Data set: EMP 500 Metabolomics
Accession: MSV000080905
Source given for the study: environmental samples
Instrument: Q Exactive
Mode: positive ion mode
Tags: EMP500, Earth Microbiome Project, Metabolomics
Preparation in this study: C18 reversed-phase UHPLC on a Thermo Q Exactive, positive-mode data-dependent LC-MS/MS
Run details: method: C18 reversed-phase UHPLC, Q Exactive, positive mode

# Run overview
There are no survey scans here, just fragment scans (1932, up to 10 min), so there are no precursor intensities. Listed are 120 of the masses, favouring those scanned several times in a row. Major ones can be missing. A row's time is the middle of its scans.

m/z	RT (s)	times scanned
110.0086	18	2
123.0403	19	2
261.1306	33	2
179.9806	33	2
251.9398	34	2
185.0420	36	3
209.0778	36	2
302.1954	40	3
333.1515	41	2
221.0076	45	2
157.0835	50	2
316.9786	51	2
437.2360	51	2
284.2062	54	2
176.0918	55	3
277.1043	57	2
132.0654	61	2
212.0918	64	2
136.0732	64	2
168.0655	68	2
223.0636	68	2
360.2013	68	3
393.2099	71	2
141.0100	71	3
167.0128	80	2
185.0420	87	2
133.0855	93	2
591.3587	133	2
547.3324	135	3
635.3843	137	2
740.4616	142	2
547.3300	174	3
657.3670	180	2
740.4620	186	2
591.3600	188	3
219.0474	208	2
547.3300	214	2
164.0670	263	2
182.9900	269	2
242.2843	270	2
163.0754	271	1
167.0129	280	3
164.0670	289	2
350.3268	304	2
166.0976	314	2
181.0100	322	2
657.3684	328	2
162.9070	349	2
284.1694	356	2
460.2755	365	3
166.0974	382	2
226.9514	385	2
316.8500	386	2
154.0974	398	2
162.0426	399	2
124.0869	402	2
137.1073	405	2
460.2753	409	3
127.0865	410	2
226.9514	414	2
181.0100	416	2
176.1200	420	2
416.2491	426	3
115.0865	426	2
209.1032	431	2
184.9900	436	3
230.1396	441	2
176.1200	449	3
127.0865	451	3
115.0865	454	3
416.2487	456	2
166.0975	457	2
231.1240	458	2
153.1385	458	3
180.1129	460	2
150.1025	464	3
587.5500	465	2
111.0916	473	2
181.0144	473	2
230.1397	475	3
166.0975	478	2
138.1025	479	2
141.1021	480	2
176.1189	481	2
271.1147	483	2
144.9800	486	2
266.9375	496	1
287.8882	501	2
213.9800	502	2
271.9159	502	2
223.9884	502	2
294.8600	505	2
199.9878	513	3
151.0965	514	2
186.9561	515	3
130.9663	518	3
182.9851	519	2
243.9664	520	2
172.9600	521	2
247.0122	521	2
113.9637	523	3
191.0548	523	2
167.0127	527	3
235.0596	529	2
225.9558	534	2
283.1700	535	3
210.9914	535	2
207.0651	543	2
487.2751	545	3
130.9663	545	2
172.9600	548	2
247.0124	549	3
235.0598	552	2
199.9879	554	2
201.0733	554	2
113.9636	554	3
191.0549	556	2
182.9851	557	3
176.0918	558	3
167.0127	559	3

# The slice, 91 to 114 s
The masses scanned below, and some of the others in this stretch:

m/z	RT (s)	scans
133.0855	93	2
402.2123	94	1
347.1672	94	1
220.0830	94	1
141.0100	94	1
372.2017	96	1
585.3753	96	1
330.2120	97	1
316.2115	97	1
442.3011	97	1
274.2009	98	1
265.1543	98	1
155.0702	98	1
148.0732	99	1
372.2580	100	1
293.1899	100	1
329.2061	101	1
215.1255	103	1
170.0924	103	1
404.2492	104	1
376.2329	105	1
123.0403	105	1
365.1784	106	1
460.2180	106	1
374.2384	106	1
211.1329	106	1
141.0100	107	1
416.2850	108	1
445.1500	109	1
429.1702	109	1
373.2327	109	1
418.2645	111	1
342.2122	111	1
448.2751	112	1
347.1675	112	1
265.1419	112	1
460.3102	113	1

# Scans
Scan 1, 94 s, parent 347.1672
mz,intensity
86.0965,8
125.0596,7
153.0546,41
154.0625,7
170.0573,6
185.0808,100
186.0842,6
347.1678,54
Best ion formula, uncertain: C14H28NaO8+. Another ion of the same compound would help confirm this.
Assigned peaks:
- m/z 347.1678 C14H28NaO8+ (precursor)
- m/z 185.0808 C9H13O4+
- m/z 153.0546 C8H9O3+
- m/z 125.0596 C7H9O2+

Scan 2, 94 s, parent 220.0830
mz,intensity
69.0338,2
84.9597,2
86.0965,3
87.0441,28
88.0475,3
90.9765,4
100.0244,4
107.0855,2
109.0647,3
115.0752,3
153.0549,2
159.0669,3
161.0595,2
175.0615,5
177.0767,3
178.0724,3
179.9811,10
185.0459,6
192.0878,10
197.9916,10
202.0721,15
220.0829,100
Tentatively 2-amino-6-propanoyl-3H-pteridin-4-one, CCC(=O)c1cnc2nc(N)[nH]c(=O)c2n1 or a related isomer (C9H9N5O2, [M+H]+).
Assigned peaks:
- m/z 220.0829 C9H10N5O2+ (precursor)
- m/z 202.0721 C9H8N5O+
- m/z 192.0878 C8H10N5O+
- m/z 185.0459 C9H5N4O+
- m/z 178.0724 C7H8N5O+
- m/z 177.0767 C8H9N4O+
- m/z 175.0615 C8H7N4O+
- m/z 159.0669 C8H7N4+
- m/z 87.0441 C4H7O2+
- m/z 69.0338 C4H5O+

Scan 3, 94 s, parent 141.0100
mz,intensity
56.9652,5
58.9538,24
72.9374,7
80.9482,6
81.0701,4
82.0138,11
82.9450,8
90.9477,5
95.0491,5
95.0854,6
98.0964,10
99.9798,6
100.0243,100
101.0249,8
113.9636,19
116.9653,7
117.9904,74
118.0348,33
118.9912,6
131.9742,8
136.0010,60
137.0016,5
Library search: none. Formula: undetermined.

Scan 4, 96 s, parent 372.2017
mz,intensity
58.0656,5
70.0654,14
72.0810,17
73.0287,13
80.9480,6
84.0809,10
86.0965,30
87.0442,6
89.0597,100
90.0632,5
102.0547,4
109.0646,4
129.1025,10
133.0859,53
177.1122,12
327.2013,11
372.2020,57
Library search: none. Candidate ion formulas, none certain: C18H30NO7+ 0.63. Assuming C18H30NO7+: assigned product ions: 177.1122 C8H17O4+, 109.0646 C7H9O+, 89.0597 C4H9O2+, 87.0442 C4H7O2+, 73.0287 C3H5O2+.

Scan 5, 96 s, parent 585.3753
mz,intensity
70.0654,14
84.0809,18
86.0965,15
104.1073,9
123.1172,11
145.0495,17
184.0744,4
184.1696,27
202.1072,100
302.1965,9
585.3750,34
Best ion formula, uncertain: C30H53N2O9+.
Assigned peaks:
- m/z 585.3750 C30H53N2O9+ (precursor)
- m/z 302.1965 C15H28NO5+
- m/z 202.1072 C9H16NO4+
- m/z 184.1696 C11H22NO+
- m/z 145.0495 C6H9O4+
- m/z 123.1172 C9H15+
- m/z 104.1073 C5H14NO+
- m/z 86.0965 C5H12N+
- m/z 84.0809 C5H10N+
- m/z 70.0654 C4H8N+

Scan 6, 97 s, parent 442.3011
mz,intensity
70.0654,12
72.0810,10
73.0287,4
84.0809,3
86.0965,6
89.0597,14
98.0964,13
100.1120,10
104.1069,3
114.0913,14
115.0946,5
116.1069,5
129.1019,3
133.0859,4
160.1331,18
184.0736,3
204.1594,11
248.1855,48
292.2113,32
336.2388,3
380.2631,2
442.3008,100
C20H44NO9+; most likely C20H43NO9 as [M+H]+. No structure assigned.
Assigned peaks:
- m/z 442.3008 C20H44NO9+ (precursor)
- m/z 380.2631 C18H38NO7+
- m/z 336.2388 C16H34NO6+
- m/z 292.2113 C14H30NO5+
- m/z 248.1855 C12H26NO4+
- m/z 204.1594 C10H22NO3+
- m/z 160.1331 C8H18NO2+
- m/z 116.1069 C6H14NO+
- m/z 114.0913 C6H12NO+
- m/z 104.1069 C5H14NO+
- m/z 100.1120 C6H14N+
- m/z 98.0964 C6H12N+
- m/z 89.0597 C4H9O2+
- m/z 86.0965 C5H12N+
- m/z 84.0809 C5H10N+
- m/z 73.0287 C3H5O2+
- m/z 72.0810 C4H10N+
- m/z 70.0654 C4H8N+
Ranked candidates for C20H43NO9 [M+H]+:
- CCN(CCOCCOCCOCCO)CCOCCOCCOCCOCCO (in silico): 19%
- something else: 81%

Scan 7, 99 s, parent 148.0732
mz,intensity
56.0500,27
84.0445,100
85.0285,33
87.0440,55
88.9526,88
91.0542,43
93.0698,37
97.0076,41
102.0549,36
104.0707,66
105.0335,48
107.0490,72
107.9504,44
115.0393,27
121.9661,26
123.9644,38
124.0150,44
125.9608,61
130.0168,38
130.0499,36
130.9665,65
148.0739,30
The ion is C7H11NNaO+. Another ion of the same compound would help confirm this. Much of the strong signal is not assigned to this ion.

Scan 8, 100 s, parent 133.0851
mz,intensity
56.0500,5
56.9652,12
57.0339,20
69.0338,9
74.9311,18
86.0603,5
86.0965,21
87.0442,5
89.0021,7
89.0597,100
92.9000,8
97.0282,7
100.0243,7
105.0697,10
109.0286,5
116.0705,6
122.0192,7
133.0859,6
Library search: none. Formula: undetermined. Small ions: 89.0597 C4H9O2+, 57.0339 C3H5O+.

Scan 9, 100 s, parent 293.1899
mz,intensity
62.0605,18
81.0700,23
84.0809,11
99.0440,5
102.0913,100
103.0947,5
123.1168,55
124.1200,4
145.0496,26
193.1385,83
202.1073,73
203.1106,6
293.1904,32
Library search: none. Formula: undetermined. Small ions: 123.1168 C9H15+, 102.0913 C5H12NO+, 84.0809 C5H10N+, 81.0700 C6H9+, 62.0605 C2H8NO+.

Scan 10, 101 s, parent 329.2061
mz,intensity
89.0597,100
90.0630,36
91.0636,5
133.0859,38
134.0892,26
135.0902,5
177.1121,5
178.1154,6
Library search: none. Formula: undetermined. Small ions: 89.0597 C4H9O2+.

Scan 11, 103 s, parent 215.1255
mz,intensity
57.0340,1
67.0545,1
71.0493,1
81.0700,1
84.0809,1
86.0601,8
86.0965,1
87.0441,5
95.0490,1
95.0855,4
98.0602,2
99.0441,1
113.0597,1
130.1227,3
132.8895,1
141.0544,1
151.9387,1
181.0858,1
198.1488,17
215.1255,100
The ion is C9H20NaO4+. Another ion of the same compound would help confirm this.

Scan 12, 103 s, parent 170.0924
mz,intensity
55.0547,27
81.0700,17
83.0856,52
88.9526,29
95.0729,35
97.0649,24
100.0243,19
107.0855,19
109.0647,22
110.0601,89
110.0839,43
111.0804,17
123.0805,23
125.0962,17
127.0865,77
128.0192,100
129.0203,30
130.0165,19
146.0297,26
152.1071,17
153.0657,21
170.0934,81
Best ion formula, uncertain: C7H12N3O2+.
Assigned peaks:
- m/z 170.0934 C7H12N3O2+ (precursor)
- m/z 153.0657 C7H9N2O2+
- m/z 127.0865 C6H11N2O+
- m/z 110.0601 C6H8NO+
- m/z 97.0649 C6H9O+
- m/z 83.0856 C6H11+
- m/z 81.0700 C6H9+
- m/z 55.0547 C4H7+

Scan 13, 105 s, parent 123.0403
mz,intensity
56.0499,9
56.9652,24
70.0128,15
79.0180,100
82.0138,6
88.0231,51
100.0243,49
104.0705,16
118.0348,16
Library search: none. Formula: undetermined. Small ions: 56.0499 C3H6N+.

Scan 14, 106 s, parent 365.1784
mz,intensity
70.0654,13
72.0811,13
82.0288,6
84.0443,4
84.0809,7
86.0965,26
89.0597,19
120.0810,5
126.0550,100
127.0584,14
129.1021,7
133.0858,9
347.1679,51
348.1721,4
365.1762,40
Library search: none. Candidate ion formulas, none certain: C12H25N6O7+ 0.11. Neutral losses: H2O to 347.1679. Small ions: 129.1021 C6H13N2O+, 126.0550 C6H8NO2+, 89.0597 C4H9O2+, 86.0965 C5H12N+, 84.0809 C5H10N+, 82.0288 C4H4NO+, 72.0811 C4H10N+, 70.0654 C4H8N+.

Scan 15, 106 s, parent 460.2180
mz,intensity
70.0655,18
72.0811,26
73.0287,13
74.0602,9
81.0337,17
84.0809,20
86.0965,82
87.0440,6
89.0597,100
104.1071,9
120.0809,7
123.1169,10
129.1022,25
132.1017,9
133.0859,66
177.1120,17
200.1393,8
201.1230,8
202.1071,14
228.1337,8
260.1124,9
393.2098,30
Best ion formula, uncertain: C25H31N3NaO4+. This scan alone may not settle the call.
Assigned peaks:
- m/z 228.1337 C10H18N3O3+
- m/z 202.1071 C9H16NO4+
- m/z 201.1230 C9H17N2O3+
- m/z 200.1393 C9H18N3O2+
- m/z 132.1017 C6H14NO2+
- m/z 129.1022 C6H13N2O+
- m/z 123.1169 C9H15+
- m/z 120.0809 C8H10N+
- m/z 104.1071 C5H14NO+
- m/z 87.0440 C4H7O2+
- m/z 86.0965 C5H12N+
- m/z 84.0809 C5H10N+
- m/z 81.0337 C5H5O+
- m/z 74.0602 C3H8NO+
- m/z 73.0287 C3H5O2+
- m/z 72.0811 C4H10N+
- m/z 70.0655 C4H8N+
Ranked candidates for C25H31N3O4 [M+Na]+:
- Dicoumaroyl Spermidine, O=C(C=Cc1ccc(O)cc1)NCCCCNCCCNC(=O)C=Cc1ccc(O)cc1: 9%
- O=C1CC(c2ccc(O)cc2)NCCCN(C(=O)C=Cc2ccc(O)cc2)CCCCN1: 8%
- Lunarine, O=C1CCC23C=CC(=O)NCCCCNCCCNC(=O)C=Cc4ccc(c2c4)OC3C1: 5%
- something else: 78%

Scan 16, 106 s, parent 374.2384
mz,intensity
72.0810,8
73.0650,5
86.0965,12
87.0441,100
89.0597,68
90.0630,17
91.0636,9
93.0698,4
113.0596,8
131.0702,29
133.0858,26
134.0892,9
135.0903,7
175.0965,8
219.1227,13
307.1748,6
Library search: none. Formula: undetermined. Small ions: 131.0702 C6H11O3+, 113.0596 C6H9O2+, 89.0597 C4H9O2+, 87.0441 C4H7O2+, 86.0965 C5H12N+, 73.0650 C4H9O+, 72.0810 C4H10N+.

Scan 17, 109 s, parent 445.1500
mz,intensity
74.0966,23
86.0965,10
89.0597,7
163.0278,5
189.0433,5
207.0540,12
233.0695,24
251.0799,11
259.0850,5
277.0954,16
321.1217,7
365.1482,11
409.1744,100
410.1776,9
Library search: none. Formula: undetermined. Neutral losses: HCl to 409.1744. Small ions: 89.0597 C4H9O2+, 86.0965 C5H12N+, 74.0966 C4H12N+.

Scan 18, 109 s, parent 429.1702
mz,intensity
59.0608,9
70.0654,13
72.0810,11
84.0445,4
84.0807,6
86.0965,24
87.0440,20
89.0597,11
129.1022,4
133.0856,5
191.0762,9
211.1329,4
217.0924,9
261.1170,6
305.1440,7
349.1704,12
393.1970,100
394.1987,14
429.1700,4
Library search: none. Formula: undetermined. Small ions: 89.0597 C4H9O2+, 87.0440 C4H7O2+, 86.0965 C5H12N+, 84.0807 C5H10N+, 72.0810 C4H10N+, 70.0654 C4H8N+, 59.0608 C2H7N2+.

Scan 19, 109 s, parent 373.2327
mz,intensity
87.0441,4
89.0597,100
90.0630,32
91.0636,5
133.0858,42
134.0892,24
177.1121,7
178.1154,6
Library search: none. Formula: undetermined. Small ions: 89.0597 C4H9O2+.

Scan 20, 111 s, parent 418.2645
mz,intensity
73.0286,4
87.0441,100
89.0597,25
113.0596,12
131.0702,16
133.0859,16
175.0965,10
Tentatively COC(O)COCCOCCOCCOCCOCCOCCOCCO or a related isomer (C17H36O10, [M+NH4]+).
Assigned peaks:
- m/z 175.0965 C8H15O4+
- m/z 131.0702 C6H11O3+
- m/z 113.0596 C6H9O2+
- m/z 89.0597 C4H9O2+
- m/z 87.0441 C4H7O2+
- m/z 73.0286 C3H5O2+
Ranked candidates for C17H36O10 [M+NH4]+:
- COC(O)COCCOCCOCCOCCOCCOCCOCCO: 17%
- something else: 83%

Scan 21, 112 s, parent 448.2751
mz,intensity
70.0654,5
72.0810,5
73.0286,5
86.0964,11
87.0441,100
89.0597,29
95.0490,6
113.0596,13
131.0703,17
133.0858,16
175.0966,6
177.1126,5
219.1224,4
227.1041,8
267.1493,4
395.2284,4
Best ion formula, uncertain: C18H42NO11+.
Assigned peaks:
- m/z 395.2284 C18H35O9+
- m/z 219.1224 C10H19O5+
- m/z 177.1126 C8H17O4+
- m/z 175.0966 C8H15O4+
- m/z 131.0703 C6H11O3+
- m/z 113.0596 C6H9O2+
- m/z 95.0490 C6H7O+
- m/z 89.0597 C4H9O2+
- m/z 87.0441 C4H7O2+
- m/z 73.0286 C3H5O2+

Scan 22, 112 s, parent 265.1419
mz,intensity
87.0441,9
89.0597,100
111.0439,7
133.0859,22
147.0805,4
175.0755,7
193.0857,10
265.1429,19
Best ion formula, uncertain: C15H21O4+. May be an in-source fragment.
Assigned peaks:
- m/z 265.1429 C15H21O4+ (precursor)
- m/z 193.0857 C11H13O3+
- m/z 175.0755 C11H11O2+
- m/z 147.0805 C10H11O+
- m/z 111.0439 C6H7O2+
- m/z 87.0441 C4H7O2+

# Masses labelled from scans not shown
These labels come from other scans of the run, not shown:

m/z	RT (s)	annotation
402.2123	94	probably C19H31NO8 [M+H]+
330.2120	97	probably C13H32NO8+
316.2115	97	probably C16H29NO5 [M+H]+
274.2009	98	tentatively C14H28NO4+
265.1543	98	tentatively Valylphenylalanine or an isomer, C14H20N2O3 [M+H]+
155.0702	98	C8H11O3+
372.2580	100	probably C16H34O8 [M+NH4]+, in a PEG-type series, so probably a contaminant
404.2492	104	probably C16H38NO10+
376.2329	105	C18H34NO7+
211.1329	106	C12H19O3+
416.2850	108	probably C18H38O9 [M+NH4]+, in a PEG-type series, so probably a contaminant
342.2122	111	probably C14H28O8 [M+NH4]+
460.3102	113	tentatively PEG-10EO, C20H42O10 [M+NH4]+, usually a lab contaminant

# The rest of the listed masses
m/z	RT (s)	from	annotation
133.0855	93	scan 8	unassigned
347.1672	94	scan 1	tentatively C14H28NaO8+
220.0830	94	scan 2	tentatively 2-amino-6-propanoyl-3H-pteridin-4-one or an isomer, C9H9N5O2 [M+H]+
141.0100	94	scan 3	unassigned
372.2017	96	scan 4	unassigned
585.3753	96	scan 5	tentatively C30H53N2O9+
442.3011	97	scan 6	probably C20H43NO9 [M+H]+
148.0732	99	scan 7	probably C7H11NNaO+ (the spectrum may be mixed)
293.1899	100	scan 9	unassigned
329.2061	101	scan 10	unassigned
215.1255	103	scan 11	probably C9H20NaO4+
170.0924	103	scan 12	tentatively C7H12N3O2+
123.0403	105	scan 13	unassigned
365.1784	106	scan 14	unassigned
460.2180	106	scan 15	tentatively C25H31N3NaO4+
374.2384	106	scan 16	unassigned
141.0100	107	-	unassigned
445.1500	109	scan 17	unassigned
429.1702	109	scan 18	unassigned
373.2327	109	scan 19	unassigned
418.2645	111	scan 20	tentatively COC(O)COCCOCCOCCOCCOCCOCCOCCO or an isomer, C17H36O10 [M+NH4]+, usually a lab contaminant
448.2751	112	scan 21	tentatively C18H42NO11+
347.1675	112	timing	probably [M+Na]+ of the molecule that gives 342.2122 (C14H28O8)
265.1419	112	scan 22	tentatively C15H21O4+

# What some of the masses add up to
- At 111 s, 2 masses probably come from one molecule, C14H28O8: 342.2122 [M+NH4]+ and 347.1675 [M+Na]+.